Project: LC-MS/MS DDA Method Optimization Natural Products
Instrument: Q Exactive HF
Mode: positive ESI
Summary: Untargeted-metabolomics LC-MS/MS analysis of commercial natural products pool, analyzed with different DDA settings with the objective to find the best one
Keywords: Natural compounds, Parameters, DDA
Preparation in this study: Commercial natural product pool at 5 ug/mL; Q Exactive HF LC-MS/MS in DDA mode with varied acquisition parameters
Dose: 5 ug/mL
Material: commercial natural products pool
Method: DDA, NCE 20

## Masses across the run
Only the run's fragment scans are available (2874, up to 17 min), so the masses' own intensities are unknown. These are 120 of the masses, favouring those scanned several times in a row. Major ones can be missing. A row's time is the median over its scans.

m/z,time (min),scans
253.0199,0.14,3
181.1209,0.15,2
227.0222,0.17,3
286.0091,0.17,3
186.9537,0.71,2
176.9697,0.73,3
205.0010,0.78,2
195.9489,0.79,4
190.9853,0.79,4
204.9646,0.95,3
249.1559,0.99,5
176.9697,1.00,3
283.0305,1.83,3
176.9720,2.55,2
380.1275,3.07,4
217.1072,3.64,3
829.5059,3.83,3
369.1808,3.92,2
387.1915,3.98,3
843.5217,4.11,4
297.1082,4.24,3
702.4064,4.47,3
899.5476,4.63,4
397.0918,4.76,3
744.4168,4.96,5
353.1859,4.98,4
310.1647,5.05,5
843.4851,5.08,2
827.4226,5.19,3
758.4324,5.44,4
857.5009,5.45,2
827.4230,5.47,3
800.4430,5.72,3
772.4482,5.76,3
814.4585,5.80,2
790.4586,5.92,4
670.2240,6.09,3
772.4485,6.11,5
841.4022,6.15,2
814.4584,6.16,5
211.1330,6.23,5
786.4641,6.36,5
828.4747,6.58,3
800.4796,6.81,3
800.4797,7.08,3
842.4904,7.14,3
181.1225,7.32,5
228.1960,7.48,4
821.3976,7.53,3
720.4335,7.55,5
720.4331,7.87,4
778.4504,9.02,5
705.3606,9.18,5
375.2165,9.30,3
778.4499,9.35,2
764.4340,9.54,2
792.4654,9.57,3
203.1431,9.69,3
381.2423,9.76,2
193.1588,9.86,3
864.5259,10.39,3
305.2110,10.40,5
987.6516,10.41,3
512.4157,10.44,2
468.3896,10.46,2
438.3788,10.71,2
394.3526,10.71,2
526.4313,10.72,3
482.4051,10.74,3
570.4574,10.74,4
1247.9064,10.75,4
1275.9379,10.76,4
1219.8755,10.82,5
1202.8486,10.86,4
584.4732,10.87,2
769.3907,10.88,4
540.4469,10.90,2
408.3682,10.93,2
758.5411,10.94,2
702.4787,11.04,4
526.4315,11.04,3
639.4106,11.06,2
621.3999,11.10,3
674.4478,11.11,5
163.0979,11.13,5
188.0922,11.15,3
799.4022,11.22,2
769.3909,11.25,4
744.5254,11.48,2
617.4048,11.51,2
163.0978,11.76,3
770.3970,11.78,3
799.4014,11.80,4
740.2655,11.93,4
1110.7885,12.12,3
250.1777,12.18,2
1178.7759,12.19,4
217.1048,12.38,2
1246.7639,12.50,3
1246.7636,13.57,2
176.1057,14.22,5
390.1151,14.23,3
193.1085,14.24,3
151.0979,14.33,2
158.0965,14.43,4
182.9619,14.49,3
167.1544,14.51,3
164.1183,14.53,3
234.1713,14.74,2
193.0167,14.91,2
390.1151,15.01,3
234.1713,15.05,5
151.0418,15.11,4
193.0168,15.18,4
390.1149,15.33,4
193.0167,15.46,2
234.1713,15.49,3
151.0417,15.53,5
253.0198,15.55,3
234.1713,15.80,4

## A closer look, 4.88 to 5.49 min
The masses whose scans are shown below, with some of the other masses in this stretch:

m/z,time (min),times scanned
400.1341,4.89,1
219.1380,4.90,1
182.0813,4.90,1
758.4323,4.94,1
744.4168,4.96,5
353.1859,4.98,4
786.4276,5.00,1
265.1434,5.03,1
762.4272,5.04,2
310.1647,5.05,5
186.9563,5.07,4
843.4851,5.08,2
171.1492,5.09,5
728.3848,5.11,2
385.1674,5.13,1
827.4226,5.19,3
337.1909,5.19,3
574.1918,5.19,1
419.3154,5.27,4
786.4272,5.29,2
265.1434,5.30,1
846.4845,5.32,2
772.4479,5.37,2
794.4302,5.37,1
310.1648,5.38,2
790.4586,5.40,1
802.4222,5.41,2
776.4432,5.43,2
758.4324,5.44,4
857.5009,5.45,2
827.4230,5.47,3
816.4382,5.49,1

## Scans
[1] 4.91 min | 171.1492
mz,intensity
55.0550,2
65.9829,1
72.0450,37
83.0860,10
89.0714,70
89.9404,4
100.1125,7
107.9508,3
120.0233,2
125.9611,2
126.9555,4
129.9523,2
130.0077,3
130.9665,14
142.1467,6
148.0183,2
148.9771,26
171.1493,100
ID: Assigned product ions: 100.1125 C6H14N+, 89.0714 C3H9N2O+, 83.0860 C6H11+, 72.0450 C3H6NO+. Tentatively 3-Cyclohexyl-1,1-dimethylurea, CN(C)C(=O)NC1CCCCC1 (C9H18N2O, [M+H]+). Confidence 0.58.
Structure candidates for C9H18N2O [M+H]+, most likely first:
3-Cyclohexyl-1,1-dimethylurea, CN(C)C(=O)NC1CCCCC1, p=0.58
none of these, p=0.42

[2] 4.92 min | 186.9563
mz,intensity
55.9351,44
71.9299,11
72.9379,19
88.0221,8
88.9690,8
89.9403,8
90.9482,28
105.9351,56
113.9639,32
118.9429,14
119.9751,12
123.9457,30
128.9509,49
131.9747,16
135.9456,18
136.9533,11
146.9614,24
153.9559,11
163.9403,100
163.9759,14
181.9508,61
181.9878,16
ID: Reads as inorganic or metal-containing ion. Confidence 0.80.

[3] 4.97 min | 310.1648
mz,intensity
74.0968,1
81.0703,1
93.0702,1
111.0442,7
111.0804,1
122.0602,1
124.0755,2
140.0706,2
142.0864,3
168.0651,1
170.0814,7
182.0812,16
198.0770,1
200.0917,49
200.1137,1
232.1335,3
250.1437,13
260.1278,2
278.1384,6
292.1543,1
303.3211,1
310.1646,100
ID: Fragments: 250.1437 C14H20NO3+, 200.0917 C9H14NO4+, 182.0812 C9H12NO3+, 111.0442 C6H7O2+. The ion is C16H24NO5+. Confidence 0.99. Likely class: Carboxylic acids and derivatives.

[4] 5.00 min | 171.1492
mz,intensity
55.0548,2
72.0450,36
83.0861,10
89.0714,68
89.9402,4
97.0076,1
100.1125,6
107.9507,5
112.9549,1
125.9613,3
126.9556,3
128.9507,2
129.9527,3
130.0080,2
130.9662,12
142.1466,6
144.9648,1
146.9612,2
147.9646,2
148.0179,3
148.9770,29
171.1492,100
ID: Peaks explained: 89.0714 C3H9N2O+, 72.0450 C3H6NO+. Tentatively 3-Cyclohexyl-1,1-dimethylurea, CN(C)C(=O)NC1CCCCC1 (C9H18N2O, [M+H]+). Confidence 0.58.
Structure candidates for C9H18N2O [M+H]+, most likely first:
3-Cyclohexyl-1,1-dimethylurea, CN(C)C(=O)NC1CCCCC1, p=0.58
none of these, p=0.42

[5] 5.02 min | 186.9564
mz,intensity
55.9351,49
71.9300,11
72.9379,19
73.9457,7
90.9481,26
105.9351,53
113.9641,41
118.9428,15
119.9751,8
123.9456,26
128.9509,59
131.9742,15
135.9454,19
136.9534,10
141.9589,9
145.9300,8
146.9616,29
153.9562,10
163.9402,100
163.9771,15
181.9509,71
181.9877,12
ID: Reads as inorganic or metal-containing ion. Confidence 0.80.

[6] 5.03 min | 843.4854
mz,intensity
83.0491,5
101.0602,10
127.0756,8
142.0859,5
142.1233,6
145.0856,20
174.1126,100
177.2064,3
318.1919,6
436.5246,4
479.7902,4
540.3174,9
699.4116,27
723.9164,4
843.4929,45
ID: Assigned ions: 699.4116 C40H59O10+, 174.1126 C8H16NO3+. Ion C42H71N2O15+, likely [M+H]+ of C42H70N2O15; structure open. Confidence 0.96. Likely class: Organooxygen compounds.
Structure candidates for C42H70N2O15 [M+H]+, most likely first:
COC1C(O)CC(=O)OC(C)CC=CC=CC(OC2CCC(NC=O)C(C)O2)C(C)CC(CC=O)C1OC1OC(C)C(OC2CC(C)(O)C(O)C(C)O2)C(N(C)C)C1O (in silico), p=0.10
none of these, p=0.90

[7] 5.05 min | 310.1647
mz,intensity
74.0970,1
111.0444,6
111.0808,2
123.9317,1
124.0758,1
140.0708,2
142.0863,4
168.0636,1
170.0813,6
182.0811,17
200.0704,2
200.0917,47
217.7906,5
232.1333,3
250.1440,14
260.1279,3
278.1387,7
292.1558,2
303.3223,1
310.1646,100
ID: Assigned ions: 278.1387 C15H20NO4+, 250.1440 C14H20NO3+, 200.0917 C9H14NO4+, 182.0811 C9H12NO3+. The ion is C16H24NO5+. Confidence 0.99.

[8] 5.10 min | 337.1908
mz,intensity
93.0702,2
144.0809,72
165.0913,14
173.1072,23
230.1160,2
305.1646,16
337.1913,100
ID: Assigned ions: 305.1646 C20H21N2O+, 173.1072 C11H13N2+, 165.0913 C10H13O2+, 144.0809 C10H10N+. The ion is C21H25N2O2+. Confidence 1.00.

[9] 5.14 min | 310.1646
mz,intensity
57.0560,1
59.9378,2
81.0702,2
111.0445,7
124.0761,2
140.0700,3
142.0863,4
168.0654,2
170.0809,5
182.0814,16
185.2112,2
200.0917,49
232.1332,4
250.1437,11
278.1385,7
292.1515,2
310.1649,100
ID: Assigned ions: 200.0917 C9H14NO4+, 182.0814 C9H12NO3+. The ion is C16H24NO5+. Confidence 0.99. Likely class: Carboxylic acids and derivatives.

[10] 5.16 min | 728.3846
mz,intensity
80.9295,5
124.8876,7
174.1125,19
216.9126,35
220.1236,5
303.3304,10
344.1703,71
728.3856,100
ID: The ion is C36H58NO14+. Confidence 0.96. Likely class: Organooxygen compounds. This scan alone may not settle the call.

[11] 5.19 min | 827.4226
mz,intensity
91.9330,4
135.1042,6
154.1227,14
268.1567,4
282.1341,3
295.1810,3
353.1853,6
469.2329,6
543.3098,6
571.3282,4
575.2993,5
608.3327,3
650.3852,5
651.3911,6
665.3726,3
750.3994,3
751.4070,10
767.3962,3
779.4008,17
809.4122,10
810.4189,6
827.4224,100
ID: Fragments: 809.4122 C46H57N4O9+, 779.4008 C45H55N4O8+, 751.4070 C44H55N4O7+, 154.1227 C9H16NO+. Ion C46H59N4O10+, likely [M+H]+ of C46H58N4O10; structure open. Confidence 0.97.
Structure candidates for C46H58N4O10 [M+H]+, most likely first:
CCC1(O)CC2CC(C(=O)OC)(c3cc4c(cc3OC)N(C)C3C(O)(C(=O)OC)C(OC(C)=O)C5(CC)C=CCN6CCC43C65)c3[nH]c4ccccc4c3CC[N+]([O-])(C2)C1, p=0.43
none of these, p=0.57

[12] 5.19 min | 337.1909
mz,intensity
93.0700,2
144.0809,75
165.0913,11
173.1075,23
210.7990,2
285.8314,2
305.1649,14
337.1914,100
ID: Peaks explained: 305.1649 C20H21N2O+, 173.1075 C11H13N2+, 165.0913 C10H13O2+, 144.0809 C10H10N+. The ion is C21H25N2O2+. Confidence 1.00. Likely class: Ibogan-type alkaloids.

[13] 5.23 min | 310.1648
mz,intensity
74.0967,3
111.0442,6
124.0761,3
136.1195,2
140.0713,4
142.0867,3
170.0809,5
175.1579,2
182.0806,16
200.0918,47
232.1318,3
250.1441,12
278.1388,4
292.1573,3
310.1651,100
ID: The ion is C16H24NO5+. Confidence 0.99. Likely class: Carboxylic acids and derivatives.

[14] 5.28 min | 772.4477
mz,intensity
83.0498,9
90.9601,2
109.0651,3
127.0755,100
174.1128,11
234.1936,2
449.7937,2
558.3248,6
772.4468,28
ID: Ion C39H66NO14+, likely [M+H]+ of C39H65NO14; structure open. Confidence 0.94.
Structure candidates for C39H65NO14 [M+H]+, most likely first:
Leucomycin A5, CCCC(=O)OC1C(C)OC(OC2C(C)OC(OC3C(CC=O)CC(C)C(O)C=CC=CCC(C)OC(=O)CC(O)C3OC)C(O)C2N(C)C)CC1(C)O, p=0.27
CCCC(=O)OC1(C)CC(OC2C(C)OC(OC3C(CC=O)CC(C)C(O)C=CC=CCC(C)OC(=O)CC(O)C3OC)C(O)C2N(C)C)OC(C)C1O, p=0.12
CCC(=O)OC1CC(=O)OC(C)CC=CC=CC(O)C(C)CC(CC=O)C(OC2OC(C)C(OC3CC(C)(OC)C(O)C(C)O3)C(N(C)C)C2O)C1OC, p=0.04
none of these, p=0.57

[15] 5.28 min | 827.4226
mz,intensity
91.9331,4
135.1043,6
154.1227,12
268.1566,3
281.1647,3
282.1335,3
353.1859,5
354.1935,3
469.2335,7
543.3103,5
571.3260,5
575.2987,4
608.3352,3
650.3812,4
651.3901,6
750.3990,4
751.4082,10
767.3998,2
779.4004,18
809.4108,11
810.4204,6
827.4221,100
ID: Assigned product ions: 809.4108 C46H57N4O9+, 779.4004 C45H55N4O8+, 751.4082 C44H55N4O7+, 543.3103 C35H43O5+, 469.2335 C26H33N2O6+, 154.1227 C9H16NO+. Ion C46H59N4O10+, likely [M+H]+ of C46H58N4O10; structure open. Confidence 0.97.
Structure candidates for C46H58N4O10 [M+H]+, most likely first:
CCC1(O)CC2CC(C(=O)OC)(c3cc4c(cc3OC)N(C)C3C(O)(C(=O)OC)C(OC(C)=O)C5(CC)C=CCN6CCC43C65)c3[nH]c4ccccc4c3CC[N+]([O-])(C2)C1, p=0.43
none of these, p=0.57

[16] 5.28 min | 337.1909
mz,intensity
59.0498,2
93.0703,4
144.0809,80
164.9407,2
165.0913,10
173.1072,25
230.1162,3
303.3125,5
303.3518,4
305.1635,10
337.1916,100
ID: Fragment formulas: 173.1072 C11H13N2+, 165.0913 C10H13O2+, 144.0809 C10H10N+, 93.0703 C7H9+. The ion is C21H25N2O2+. Confidence 1.00. Likely class: Ibogan-type alkaloids.

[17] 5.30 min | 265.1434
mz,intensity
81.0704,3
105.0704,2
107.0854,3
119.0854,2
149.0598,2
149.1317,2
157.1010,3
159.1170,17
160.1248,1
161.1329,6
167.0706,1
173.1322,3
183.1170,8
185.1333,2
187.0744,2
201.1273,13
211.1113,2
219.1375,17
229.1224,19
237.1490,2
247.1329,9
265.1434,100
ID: The ion is C15H21O4+. Confidence 1.00. Likely class: Prenol lipids.

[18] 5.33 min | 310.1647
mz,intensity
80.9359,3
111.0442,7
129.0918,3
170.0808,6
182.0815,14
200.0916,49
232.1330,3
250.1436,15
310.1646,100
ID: The ion is C16H24NO5+. Confidence 0.99. Likely class: Carboxylic acids and derivatives.

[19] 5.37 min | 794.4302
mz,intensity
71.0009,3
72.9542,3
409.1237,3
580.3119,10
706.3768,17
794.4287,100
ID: Comes out with scan 14, and together they fit one molecule, C39H65NO14, as [M+H]+ there and [M+Na]+ here. [M+Na]+ of C39H65NO14; a weak lead is Leucomycin A5, CCCC(=O)OC1C(C)OC(OC2C(C)OC(OC3C(CC=O)CC(C)C(O)C=CC=CCC(C)OC(=O)CC(O)C3OC)C(O)C2N(C)C)CC1(C)O or something close to it. This scan alone may not settle the call. Confidence 0.50.
Structure candidates for C39H65NO14 [M+Na]+, most likely first:
CCCC(=O)OC1(C)CC(OC2C(C)OC(OC3C(CC=O)CC(C)C(O)C=CC=CCC(C)OC(=O)CC(O)C3OC)C(O)C2N(C)C)OC(C)C1O, p=0.07
Leucomycin A5, CCCC(=O)OC1C(C)OC(OC2C(C)OC(OC3C(CC=O)CC(C)C(O)C=CC=CCC(C)OC(=O)CC(O)C3OC)C(O)C2N(C)C)CC1(C)O, p=0.07
none of these, p=0.86

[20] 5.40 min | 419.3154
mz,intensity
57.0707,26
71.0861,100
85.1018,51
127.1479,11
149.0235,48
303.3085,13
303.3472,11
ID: Fragments: 149.0235 C8H5O3+, 85.1018 C6H13+, 71.0861 C5H11+. Ion C26H43O4+, likely [M+H]+ of C26H42O4; structure open. Confidence 0.96. Likely class: Benzene and substituted derivatives.

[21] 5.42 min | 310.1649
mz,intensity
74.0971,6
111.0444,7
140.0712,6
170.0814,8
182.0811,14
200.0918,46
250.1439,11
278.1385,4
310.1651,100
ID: Fragments: 200.0918 C9H14NO4+, 182.0811 C9H12NO3+. The ion is C16H24NO5+. Confidence 0.99. Likely class: Carboxylic acids and derivatives.

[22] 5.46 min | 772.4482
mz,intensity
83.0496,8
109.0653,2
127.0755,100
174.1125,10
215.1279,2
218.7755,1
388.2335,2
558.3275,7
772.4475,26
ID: Appears at about the same time as scan 19, and together they fit one molecule, C39H65NO14, as [M+Na]+ there and [M+H]+ here. So this ion is probably C39H66NO14+.
Structure candidates for C39H65NO14 [M+H]+, most likely first:
Leucomycin A5, CCCC(=O)OC1C(C)OC(OC2C(C)OC(OC3C(CC=O)CC(C)C(O)C=CC=CCC(C)OC(=O)CC(O)C3OC)C(O)C2N(C)C)CC1(C)O, p=0.27
CCCC(=O)OC1(C)CC(OC2C(C)OC(OC3C(CC=O)CC(C)C(O)C=CC=CCC(C)OC(=O)CC(O)C3OC)C(O)C2N(C)C)OC(C)C1O, p=0.12
CCC(=O)OC1CC(=O)OC(C)CC=CC=CC(O)C(C)CC(CC=O)C(OC2OC(C)C(OC3CC(C)(OC)C(O)C(C)O3)C(N(C)C)C2O)C1OC, p=0.04
none of these, p=0.57

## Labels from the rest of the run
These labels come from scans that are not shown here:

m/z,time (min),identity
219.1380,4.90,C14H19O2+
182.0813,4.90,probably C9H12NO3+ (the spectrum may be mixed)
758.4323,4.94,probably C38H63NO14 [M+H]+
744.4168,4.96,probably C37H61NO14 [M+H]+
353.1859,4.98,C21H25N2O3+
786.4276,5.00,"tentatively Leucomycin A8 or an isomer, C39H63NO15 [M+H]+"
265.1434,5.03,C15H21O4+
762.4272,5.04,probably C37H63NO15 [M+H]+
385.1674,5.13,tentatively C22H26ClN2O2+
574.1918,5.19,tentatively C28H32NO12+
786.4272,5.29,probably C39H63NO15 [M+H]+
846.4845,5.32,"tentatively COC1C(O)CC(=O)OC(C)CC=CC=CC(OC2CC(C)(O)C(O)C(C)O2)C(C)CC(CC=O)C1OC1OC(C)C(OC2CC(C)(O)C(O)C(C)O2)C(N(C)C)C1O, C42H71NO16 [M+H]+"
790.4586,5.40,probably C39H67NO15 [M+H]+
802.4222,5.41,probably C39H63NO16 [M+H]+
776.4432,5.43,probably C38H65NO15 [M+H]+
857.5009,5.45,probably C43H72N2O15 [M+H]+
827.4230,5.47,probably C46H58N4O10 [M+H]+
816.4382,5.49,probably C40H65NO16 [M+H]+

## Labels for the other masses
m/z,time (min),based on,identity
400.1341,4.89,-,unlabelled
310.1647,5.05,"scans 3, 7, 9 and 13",C16H24NO5+
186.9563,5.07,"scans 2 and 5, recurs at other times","probably an inorganic or metal-containing ion (perhaps background, or a peak's tail)"
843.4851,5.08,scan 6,probably C42H70N2O15 [M+H]+
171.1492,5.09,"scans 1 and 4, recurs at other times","tentatively 3-Cyclohexyl-1,1-dimethylurea, C9H18N2O [M+H]+ (perhaps background, or a peak's tail)"
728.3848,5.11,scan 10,probably C36H58NO14+
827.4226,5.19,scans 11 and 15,probably C46H58N4O10 [M+H]+
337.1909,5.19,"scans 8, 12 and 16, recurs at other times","C21H25N2O2+ (perhaps background, or a peak's tail)"
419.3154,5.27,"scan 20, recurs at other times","probably C26H42O4 [M+H]+ (perhaps background, or a peak's tail)"
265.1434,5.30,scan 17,C15H21O4+
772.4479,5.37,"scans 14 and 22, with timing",probably [M+H]+ of the molecule that gives 794.4302 (tentatively Leucomycin A5 or an isomer)
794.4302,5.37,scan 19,"tentatively Leucomycin A5 or an isomer, C39H65NO14 [M+Na]+"
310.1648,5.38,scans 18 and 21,C16H24NO5+
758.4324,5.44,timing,probably [M+H-H2O]+ of the molecule that gives 776.4432 (C38H65NO15)

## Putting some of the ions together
- At 5.37 min, 2 masses probably come from one molecule, tentatively Leucomycin A5 or an isomer (C39H65NO14): 794.4302 [M+Na]+ and 772.4479 [M+H]+.
- At 5.43 min, 2 masses probably come from one molecule, C38H65NO15: 776.4432 [M+H]+ and 758.4324 [M+H-H2O]+.